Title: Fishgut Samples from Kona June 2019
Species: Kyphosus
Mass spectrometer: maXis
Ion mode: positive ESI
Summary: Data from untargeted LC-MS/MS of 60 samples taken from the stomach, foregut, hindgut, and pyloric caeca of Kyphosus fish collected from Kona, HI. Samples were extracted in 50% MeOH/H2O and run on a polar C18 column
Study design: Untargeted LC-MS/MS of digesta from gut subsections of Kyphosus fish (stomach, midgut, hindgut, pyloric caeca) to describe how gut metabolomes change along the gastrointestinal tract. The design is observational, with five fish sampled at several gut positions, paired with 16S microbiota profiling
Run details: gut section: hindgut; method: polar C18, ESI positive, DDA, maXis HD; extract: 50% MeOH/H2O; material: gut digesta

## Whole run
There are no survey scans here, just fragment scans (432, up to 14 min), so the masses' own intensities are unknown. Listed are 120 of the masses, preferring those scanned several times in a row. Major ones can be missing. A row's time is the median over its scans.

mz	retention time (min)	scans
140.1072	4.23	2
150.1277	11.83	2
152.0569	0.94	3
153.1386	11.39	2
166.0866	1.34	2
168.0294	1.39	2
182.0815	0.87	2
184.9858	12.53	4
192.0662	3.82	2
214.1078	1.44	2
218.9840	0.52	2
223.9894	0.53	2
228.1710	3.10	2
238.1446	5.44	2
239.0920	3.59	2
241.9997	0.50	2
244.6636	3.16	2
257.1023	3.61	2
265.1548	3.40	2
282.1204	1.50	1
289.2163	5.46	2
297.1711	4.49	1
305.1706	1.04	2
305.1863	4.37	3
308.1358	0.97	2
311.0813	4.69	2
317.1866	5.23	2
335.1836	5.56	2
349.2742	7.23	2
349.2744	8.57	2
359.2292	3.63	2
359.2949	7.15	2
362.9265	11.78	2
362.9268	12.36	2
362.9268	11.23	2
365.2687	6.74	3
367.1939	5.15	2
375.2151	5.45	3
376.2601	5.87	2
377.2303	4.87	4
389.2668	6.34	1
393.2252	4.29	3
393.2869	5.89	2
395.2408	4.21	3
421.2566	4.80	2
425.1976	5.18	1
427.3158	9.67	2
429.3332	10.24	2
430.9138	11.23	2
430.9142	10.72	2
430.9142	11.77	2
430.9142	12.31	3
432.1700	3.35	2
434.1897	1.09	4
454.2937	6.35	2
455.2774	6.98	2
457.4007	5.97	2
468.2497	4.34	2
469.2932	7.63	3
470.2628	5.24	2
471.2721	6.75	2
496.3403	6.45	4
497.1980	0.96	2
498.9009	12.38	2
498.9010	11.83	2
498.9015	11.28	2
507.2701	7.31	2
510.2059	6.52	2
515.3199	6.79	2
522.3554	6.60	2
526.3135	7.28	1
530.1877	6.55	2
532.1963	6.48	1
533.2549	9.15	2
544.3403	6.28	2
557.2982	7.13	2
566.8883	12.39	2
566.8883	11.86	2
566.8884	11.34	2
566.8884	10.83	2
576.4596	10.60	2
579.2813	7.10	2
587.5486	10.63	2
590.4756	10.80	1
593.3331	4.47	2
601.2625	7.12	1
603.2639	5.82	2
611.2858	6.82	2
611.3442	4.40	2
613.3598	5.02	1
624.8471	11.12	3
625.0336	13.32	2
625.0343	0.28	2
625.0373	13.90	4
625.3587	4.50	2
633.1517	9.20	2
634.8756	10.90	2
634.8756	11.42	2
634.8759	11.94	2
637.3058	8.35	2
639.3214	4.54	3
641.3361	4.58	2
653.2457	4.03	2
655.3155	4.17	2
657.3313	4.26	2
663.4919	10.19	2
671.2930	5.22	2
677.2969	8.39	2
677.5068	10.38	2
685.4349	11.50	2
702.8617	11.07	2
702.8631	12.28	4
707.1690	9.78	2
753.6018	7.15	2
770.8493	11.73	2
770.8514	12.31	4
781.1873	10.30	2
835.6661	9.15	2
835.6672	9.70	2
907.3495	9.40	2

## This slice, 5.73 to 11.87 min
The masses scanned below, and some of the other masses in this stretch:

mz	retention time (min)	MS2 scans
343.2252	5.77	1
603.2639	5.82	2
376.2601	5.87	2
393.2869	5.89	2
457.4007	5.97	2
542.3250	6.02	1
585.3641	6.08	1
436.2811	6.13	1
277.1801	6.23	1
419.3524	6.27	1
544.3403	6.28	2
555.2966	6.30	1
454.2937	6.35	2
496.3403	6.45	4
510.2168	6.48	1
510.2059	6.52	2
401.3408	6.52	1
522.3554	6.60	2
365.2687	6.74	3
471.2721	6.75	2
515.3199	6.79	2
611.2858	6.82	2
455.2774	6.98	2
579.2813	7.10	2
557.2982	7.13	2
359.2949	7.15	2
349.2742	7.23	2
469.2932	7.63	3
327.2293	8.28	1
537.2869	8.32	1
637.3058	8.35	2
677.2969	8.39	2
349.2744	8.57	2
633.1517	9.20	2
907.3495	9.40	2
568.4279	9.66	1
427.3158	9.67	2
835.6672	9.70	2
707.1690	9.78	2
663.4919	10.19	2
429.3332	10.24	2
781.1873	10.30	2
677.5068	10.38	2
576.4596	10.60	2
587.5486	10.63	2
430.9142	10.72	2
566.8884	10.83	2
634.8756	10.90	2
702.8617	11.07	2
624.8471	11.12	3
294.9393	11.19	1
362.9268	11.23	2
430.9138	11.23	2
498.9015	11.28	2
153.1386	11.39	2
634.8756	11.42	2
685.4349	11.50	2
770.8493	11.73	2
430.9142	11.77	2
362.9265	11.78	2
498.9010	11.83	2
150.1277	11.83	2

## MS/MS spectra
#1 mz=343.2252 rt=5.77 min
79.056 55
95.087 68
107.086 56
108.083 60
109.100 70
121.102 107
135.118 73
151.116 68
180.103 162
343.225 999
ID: Best ion formula, uncertain: C20H32NaO3+. This ion alone may not settle the call.

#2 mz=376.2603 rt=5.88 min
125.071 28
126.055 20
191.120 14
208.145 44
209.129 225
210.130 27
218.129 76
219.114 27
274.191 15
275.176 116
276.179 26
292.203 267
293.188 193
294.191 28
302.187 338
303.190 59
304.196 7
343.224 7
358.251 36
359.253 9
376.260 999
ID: The ion is C21H34N3O3+. Estimated probability 0.94.
Peaks:
  376.260 precursor
  358.251 C21H32N3O2+
  302.187 C17H24N3O2+
  293.188 C16H25N2O3+
  292.203 C16H26N3O2+
  275.176 C16H23N2O2+
  274.191 C16H24N3O+
  218.129 C12H16N3O+
  209.129 C11H17N2O2+
  208.145 C11H18N3O+
  126.055 C6H8NO2+
  125.071 C6H9N2O+

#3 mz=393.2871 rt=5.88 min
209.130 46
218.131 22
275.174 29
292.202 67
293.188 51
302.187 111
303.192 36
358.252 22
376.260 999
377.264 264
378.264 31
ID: Tentatively CC(C)(C)C(=O)Nc1cc(NC(=O)C(C)(C)C)cc(NC(=O)C(C)(C)C)c1 (C21H33N3O3, [M+NH4]+). Estimated probability 0.67. Likely class: Benzene and substituted derivatives.
Ranked candidates for C21H33N3O3 [M+NH4]+:
  0.67 CC(C)(C)C(=O)Nc1cc(NC(=O)C(C)(C)C)cc(NC(=O)C(C)(C)C)c1
  0.05 N-[3,5-bis(2-methylbutanoylamino)phenyl]-2-methylbutanamide, CCC(C)C(=O)Nc1cc(NC(=O)C(C)CC)cc(NC(=O)C(C)CC)c1
  0.28 other
Peaks:
  376.260 C21H34N3O3+
  302.187 C19H26O3+•
  292.202 C16H26N3O2+

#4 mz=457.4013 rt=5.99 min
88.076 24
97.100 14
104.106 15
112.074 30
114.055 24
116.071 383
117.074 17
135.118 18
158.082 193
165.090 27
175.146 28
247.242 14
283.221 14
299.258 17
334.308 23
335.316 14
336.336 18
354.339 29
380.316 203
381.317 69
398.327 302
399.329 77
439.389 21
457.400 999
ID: Neutral losses: C3H9N to 398.327. Tentative formulas, best first: C26H53N2O4+, score 0.63. Top candidate: [M+H]+ of C26H52N2O4. Under C26H53N2O4+: fragment formulas: 439.389 C26H51N2O3+, 398.327 C23H44NO4+, 380.316 C23H42NO3+, 354.339 C22H44NO2+, 299.258 C18H35O3+, 165.090 C10H13O2+, 158.082 C7H12NO3+, 116.071 C5H10NO2+, 114.055 C5H8NO2+, 88.076 C4H10NO+. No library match.

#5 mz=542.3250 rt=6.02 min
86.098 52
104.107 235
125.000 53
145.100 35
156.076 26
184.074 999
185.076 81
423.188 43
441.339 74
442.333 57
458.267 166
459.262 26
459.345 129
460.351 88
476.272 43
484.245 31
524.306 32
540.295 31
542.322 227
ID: Fragments are those of a lysophosphatidylcholine. Mass fits LPC 20:5, C28H48NO7P, as [M+H]+.
Peaks:
  542.322 precursor
  458.267 C23H41NO6P+
  442.333 C28H44NO3+
  184.074 C5H15NO4P+
  125.000 C2H6O4P+
  104.107 C5H14NO+

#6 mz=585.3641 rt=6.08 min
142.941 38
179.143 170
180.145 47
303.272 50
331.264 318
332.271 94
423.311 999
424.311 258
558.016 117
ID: The ion is C31H53O10+. Estimated probability 0.93.
Peaks:
  423.311 C25H43O5+
  331.264 C22H35O2+
  179.143 C12H19O+

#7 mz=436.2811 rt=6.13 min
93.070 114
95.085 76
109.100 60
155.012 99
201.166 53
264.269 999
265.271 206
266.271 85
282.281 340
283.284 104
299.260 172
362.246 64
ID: Best ion formula, uncertain: C21H43NO6P+. Estimated probability 0.67.
Peaks:
  362.246 C18H37NO4P+
  299.260 C18H35O3+
  282.281 C18H36NO+
  264.269 C18H34N+
  109.100 C8H13+
  95.085 C7H11+
  93.070 C7H9+

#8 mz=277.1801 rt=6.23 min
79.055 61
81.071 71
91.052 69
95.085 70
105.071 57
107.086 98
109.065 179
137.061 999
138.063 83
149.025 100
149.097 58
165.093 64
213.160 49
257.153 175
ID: The ion is C17H25O3+. A better scan would help confirm this. Estimated probability 0.98.
Peaks:
  149.097 C10H13O+
  137.061 C8H9O2+
  109.065 C7H9O+
  107.086 C8H11+
  95.085 C7H11+
  79.055 C6H7+

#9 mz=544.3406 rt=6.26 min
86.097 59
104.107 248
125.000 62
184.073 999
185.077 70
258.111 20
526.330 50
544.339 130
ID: Fragments are those of a lysophosphatidylcholine. Mass fits LPC 20:4, C28H50NO7P, as [M+H]+.
Peaks:
  544.339 precursor
  526.330 C28H49NO6P+
  184.073 C5H15NO4P+
  125.000 C2H6O4P+
  104.107 C5H14NO+
  86.097 C5H12N+

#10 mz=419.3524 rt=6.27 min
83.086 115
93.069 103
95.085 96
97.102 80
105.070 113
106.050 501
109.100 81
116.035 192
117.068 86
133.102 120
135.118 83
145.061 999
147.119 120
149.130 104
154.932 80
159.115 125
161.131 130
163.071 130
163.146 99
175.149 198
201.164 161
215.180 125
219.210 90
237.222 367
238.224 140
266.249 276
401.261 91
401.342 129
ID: The ion is C27H47O3+. Much of the strong signal is not assigned to this ion.

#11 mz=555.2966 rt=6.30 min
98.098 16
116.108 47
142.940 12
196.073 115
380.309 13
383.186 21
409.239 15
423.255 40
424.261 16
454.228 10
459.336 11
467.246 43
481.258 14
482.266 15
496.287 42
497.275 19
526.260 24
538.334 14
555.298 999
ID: Neutral losses: C5H8O4 to 423.255, C6H10O4 to 409.239. Fragments with one fitting formula: 116.108 C6H14NO+. No formula scored well. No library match.

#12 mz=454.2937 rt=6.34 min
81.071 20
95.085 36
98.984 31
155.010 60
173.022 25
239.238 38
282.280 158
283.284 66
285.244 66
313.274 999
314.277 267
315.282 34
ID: Fragments are those of a lysophosphatidylethanolamine. Mass fits LPE 16:0, C21H44NO7P, as [M+H]+.
Peaks:
  313.274 C19H37O3+
  285.244 C17H33O3+
  282.280 C18H36NO+
  155.010 C3H8O5P+

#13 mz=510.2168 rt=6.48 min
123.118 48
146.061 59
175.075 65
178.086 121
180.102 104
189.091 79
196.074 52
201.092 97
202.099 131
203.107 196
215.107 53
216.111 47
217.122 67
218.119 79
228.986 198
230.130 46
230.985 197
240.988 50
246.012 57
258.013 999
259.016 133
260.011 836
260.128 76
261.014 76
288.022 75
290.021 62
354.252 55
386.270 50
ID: Probably not a sample metabolite as such: calcium adduct ion, CaC16H39N4O10Na+. Estimated probability 0.59.

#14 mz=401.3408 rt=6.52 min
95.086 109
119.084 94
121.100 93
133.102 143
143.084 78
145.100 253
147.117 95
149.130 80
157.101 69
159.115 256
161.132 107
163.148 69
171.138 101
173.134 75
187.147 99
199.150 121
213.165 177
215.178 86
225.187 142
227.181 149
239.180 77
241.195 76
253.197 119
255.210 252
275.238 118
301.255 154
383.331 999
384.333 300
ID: Ion C27H45O2+, likely [M+H]+ of C27H44O2; structure open. Estimated probability 0.94. Likely class: Steroids and steroid derivatives.
Ranked candidates:
  0.07 5beta-cholestane-3alpha,7alpha,12alpha,26-tetrol, CC(CO)CCCC(C)C1CCC2C3C(O)CC4CC(O)CCC4(C)C3CC(O)C12C as [M+H-2H2O]+
  0.03 Colestolone, CC(C)CCCC(C)C1CC(=O)C2=C3CCC4CC(O)CCC4(C)C3CCC21C as [M+H]+
  0.90 other
Peaks:
  383.331 C27H43O+
  275.238 C19H31O+
  255.210 C19H27+
  241.195 C18H25+
  213.165 C16H21+
  171.138 C10H19O2+
  163.148 C12H19+
  161.132 C12H17+
  157.101 C12H13+
  147.117 C11H15+
  95.086 C7H11+

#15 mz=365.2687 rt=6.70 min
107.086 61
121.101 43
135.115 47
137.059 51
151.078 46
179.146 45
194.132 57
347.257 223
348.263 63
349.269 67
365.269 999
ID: Ion C22H37O4+, likely [M+H]+ of C22H36O4; structure open. Estimated probability 0.70.
Peaks:
  365.269 precursor
  347.257 C22H35O3+
  137.059 C8H9O2+
  121.101 C9H13+
  107.086 C8H11+

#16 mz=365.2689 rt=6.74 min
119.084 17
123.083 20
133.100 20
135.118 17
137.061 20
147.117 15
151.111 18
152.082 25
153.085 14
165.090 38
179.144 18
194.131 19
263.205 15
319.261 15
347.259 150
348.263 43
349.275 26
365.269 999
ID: The ion is C22H37O4+. A better scan would help confirm this. Estimated probability 0.94.
Peaks:
  365.269 precursor
  347.259 C22H35O3+
  194.131 C12H18O2+•
  165.090 C10H13O2+
  147.117 C11H15+
  135.118 C10H15+

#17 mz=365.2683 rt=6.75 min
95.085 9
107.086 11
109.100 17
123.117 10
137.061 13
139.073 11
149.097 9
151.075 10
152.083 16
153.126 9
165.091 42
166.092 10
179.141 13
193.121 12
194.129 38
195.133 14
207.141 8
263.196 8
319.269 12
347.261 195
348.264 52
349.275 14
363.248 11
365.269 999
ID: The ion is C22H37O4+. A better scan would help confirm this.

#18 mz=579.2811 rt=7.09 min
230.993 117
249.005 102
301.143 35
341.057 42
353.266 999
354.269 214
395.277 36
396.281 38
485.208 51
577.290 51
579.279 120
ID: Probably SQMG 16:0, C25H48O11S, as [M+Na]+. Estimated probability 0.74.
Peaks:
  579.279 precursor
  485.208 C20H37O11S+
  353.266 C19H38NaO4+
  249.005 C6H10NaO7S+

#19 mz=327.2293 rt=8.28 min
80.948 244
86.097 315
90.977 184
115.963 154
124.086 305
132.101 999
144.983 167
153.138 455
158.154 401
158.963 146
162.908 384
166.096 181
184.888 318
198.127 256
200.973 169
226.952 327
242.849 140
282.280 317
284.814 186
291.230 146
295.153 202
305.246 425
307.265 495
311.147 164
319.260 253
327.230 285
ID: Fragments with one fitting formula: 158.154 C9H20NO+, 153.138 C9H17N2+, 124.086 C6H10N3+, 86.097 C5H12N+. Often a marker: 86.097 (leucine or isoleucine immonium); isomers are possible. No formula scored well. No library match.

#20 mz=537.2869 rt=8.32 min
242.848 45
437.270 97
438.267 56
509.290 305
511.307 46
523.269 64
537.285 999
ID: Best ion formula, uncertain: C33H37N4O3+. Estimated probability 0.50.
Peaks:
  537.285 precursor
  523.269 C32H35N4O3+
  509.290 C32H37N4O2+
  438.267 C30H34N2O+•
  437.270 C29H33N4+

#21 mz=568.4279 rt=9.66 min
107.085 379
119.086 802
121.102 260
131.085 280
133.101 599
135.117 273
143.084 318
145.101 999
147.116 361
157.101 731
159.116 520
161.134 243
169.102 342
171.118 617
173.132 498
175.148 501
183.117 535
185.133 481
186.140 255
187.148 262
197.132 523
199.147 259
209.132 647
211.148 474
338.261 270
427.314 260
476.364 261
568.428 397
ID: Fragments with one fitting formula: 173.132 C13H17+, 171.118 C13H15+, 169.102 C13H13+, 159.116 C12H15+, 157.101 C12H13+, 147.116 C11H15+, 145.101 C11H13+, 135.117 C10H15+, 133.101 C10H13+, 131.085 C10H11+, 121.102 C9H13+, 119.086 C9H11+. No formula scored well. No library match.

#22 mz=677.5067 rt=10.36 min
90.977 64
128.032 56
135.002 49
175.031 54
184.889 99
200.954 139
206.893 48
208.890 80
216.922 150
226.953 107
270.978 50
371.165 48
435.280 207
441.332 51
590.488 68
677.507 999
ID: The ion is C37H70N2NaO7+. A better scan would help confirm this.

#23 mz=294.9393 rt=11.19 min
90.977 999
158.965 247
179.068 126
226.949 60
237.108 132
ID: Reads as salt cluster ion. Estimated probability 0.65.

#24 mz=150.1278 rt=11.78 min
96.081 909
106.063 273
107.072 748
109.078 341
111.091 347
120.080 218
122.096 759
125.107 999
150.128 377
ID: The ion is C10H16N+. Estimated probability 1.00.
Peaks:
  150.128 precursor
  122.096 C8H12N+
  107.072 C7H9N+•
  96.081 C6H10N+

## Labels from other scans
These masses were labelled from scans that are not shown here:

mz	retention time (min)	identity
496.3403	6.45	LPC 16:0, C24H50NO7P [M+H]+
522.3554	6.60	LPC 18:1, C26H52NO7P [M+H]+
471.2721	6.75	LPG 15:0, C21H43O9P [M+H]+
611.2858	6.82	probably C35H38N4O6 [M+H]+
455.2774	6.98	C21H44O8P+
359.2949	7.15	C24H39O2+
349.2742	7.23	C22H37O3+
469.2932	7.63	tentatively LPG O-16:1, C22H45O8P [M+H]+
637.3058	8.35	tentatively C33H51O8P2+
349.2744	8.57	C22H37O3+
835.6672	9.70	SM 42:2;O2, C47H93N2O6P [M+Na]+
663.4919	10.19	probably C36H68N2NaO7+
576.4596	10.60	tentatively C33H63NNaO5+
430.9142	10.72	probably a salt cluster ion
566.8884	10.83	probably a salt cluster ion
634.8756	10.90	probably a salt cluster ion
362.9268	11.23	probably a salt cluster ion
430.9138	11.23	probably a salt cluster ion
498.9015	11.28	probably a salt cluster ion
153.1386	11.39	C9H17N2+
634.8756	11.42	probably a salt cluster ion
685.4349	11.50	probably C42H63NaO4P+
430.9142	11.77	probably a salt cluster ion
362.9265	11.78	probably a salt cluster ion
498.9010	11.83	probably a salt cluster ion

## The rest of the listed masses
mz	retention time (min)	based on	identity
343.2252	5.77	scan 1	tentatively C20H32NaO3+
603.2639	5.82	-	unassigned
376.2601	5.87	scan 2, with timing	probably [M+H]+ of the molecule that gives 393.2869 (C21H33N3O3), usually a lab contaminant
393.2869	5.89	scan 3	tentatively CC(C)(C)C(=O)Nc1cc(NC(=O)C(C)(C)C)cc(NC(=O)C(C)(C)C)c1, C21H33N3O3 [M+NH4]+, usually a lab contaminant
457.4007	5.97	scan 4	unassigned
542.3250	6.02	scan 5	LPC 20:5, C28H48NO7P [M+H]+
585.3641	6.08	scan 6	C31H53O10+
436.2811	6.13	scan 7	tentatively C21H43NO6P+
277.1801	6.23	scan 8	probably C17H25O3+
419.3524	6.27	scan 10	probably C27H47O3+ (the spectrum may be mixed)
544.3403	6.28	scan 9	LPC 20:4, C28H50NO7P [M+H]+
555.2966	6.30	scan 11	unassigned
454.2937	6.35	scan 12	LPE 16:0, C21H44NO7P [M+H]+
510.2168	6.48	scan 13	probably a calcium adduct ion
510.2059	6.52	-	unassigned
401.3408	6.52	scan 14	probably C27H44O2 [M+H]+
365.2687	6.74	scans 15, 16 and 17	probably C22H36O4 [M+H]+
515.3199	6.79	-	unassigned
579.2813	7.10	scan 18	likely SQMG 16:0, C25H48O11S [M+Na]+
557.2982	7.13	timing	probably [M+H]+ of the molecule that gives 579.2813 (likely SQMG 16:0)
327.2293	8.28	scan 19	unassigned
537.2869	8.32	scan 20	tentatively C33H37N4O3+
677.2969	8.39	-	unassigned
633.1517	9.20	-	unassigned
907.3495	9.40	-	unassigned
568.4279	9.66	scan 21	unassigned
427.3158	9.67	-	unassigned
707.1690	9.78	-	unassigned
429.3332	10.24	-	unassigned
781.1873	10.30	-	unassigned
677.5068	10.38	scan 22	probably C37H70N2NaO7+
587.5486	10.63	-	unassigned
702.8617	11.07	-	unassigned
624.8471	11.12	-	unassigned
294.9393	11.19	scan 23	probably a salt cluster ion
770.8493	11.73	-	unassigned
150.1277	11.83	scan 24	C10H16N+

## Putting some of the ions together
- At 5.89 min, 2 masses probably come from one molecule, tentatively CC(C)(C)C(=O)Nc1cc(NC(=O)C(C)(C)C)cc(NC(=O)C(C)(C)C)c1 (C21H33N3O3), usually a lab contaminant: 393.2869 [M+NH4]+ and 376.2601 [M+H]+.
- At 7.10 min, 2 masses probably come from one molecule, likely SQMG 16:0 (C25H48O11S): 579.2813 [M+Na]+ and 557.2982 [M+H]+.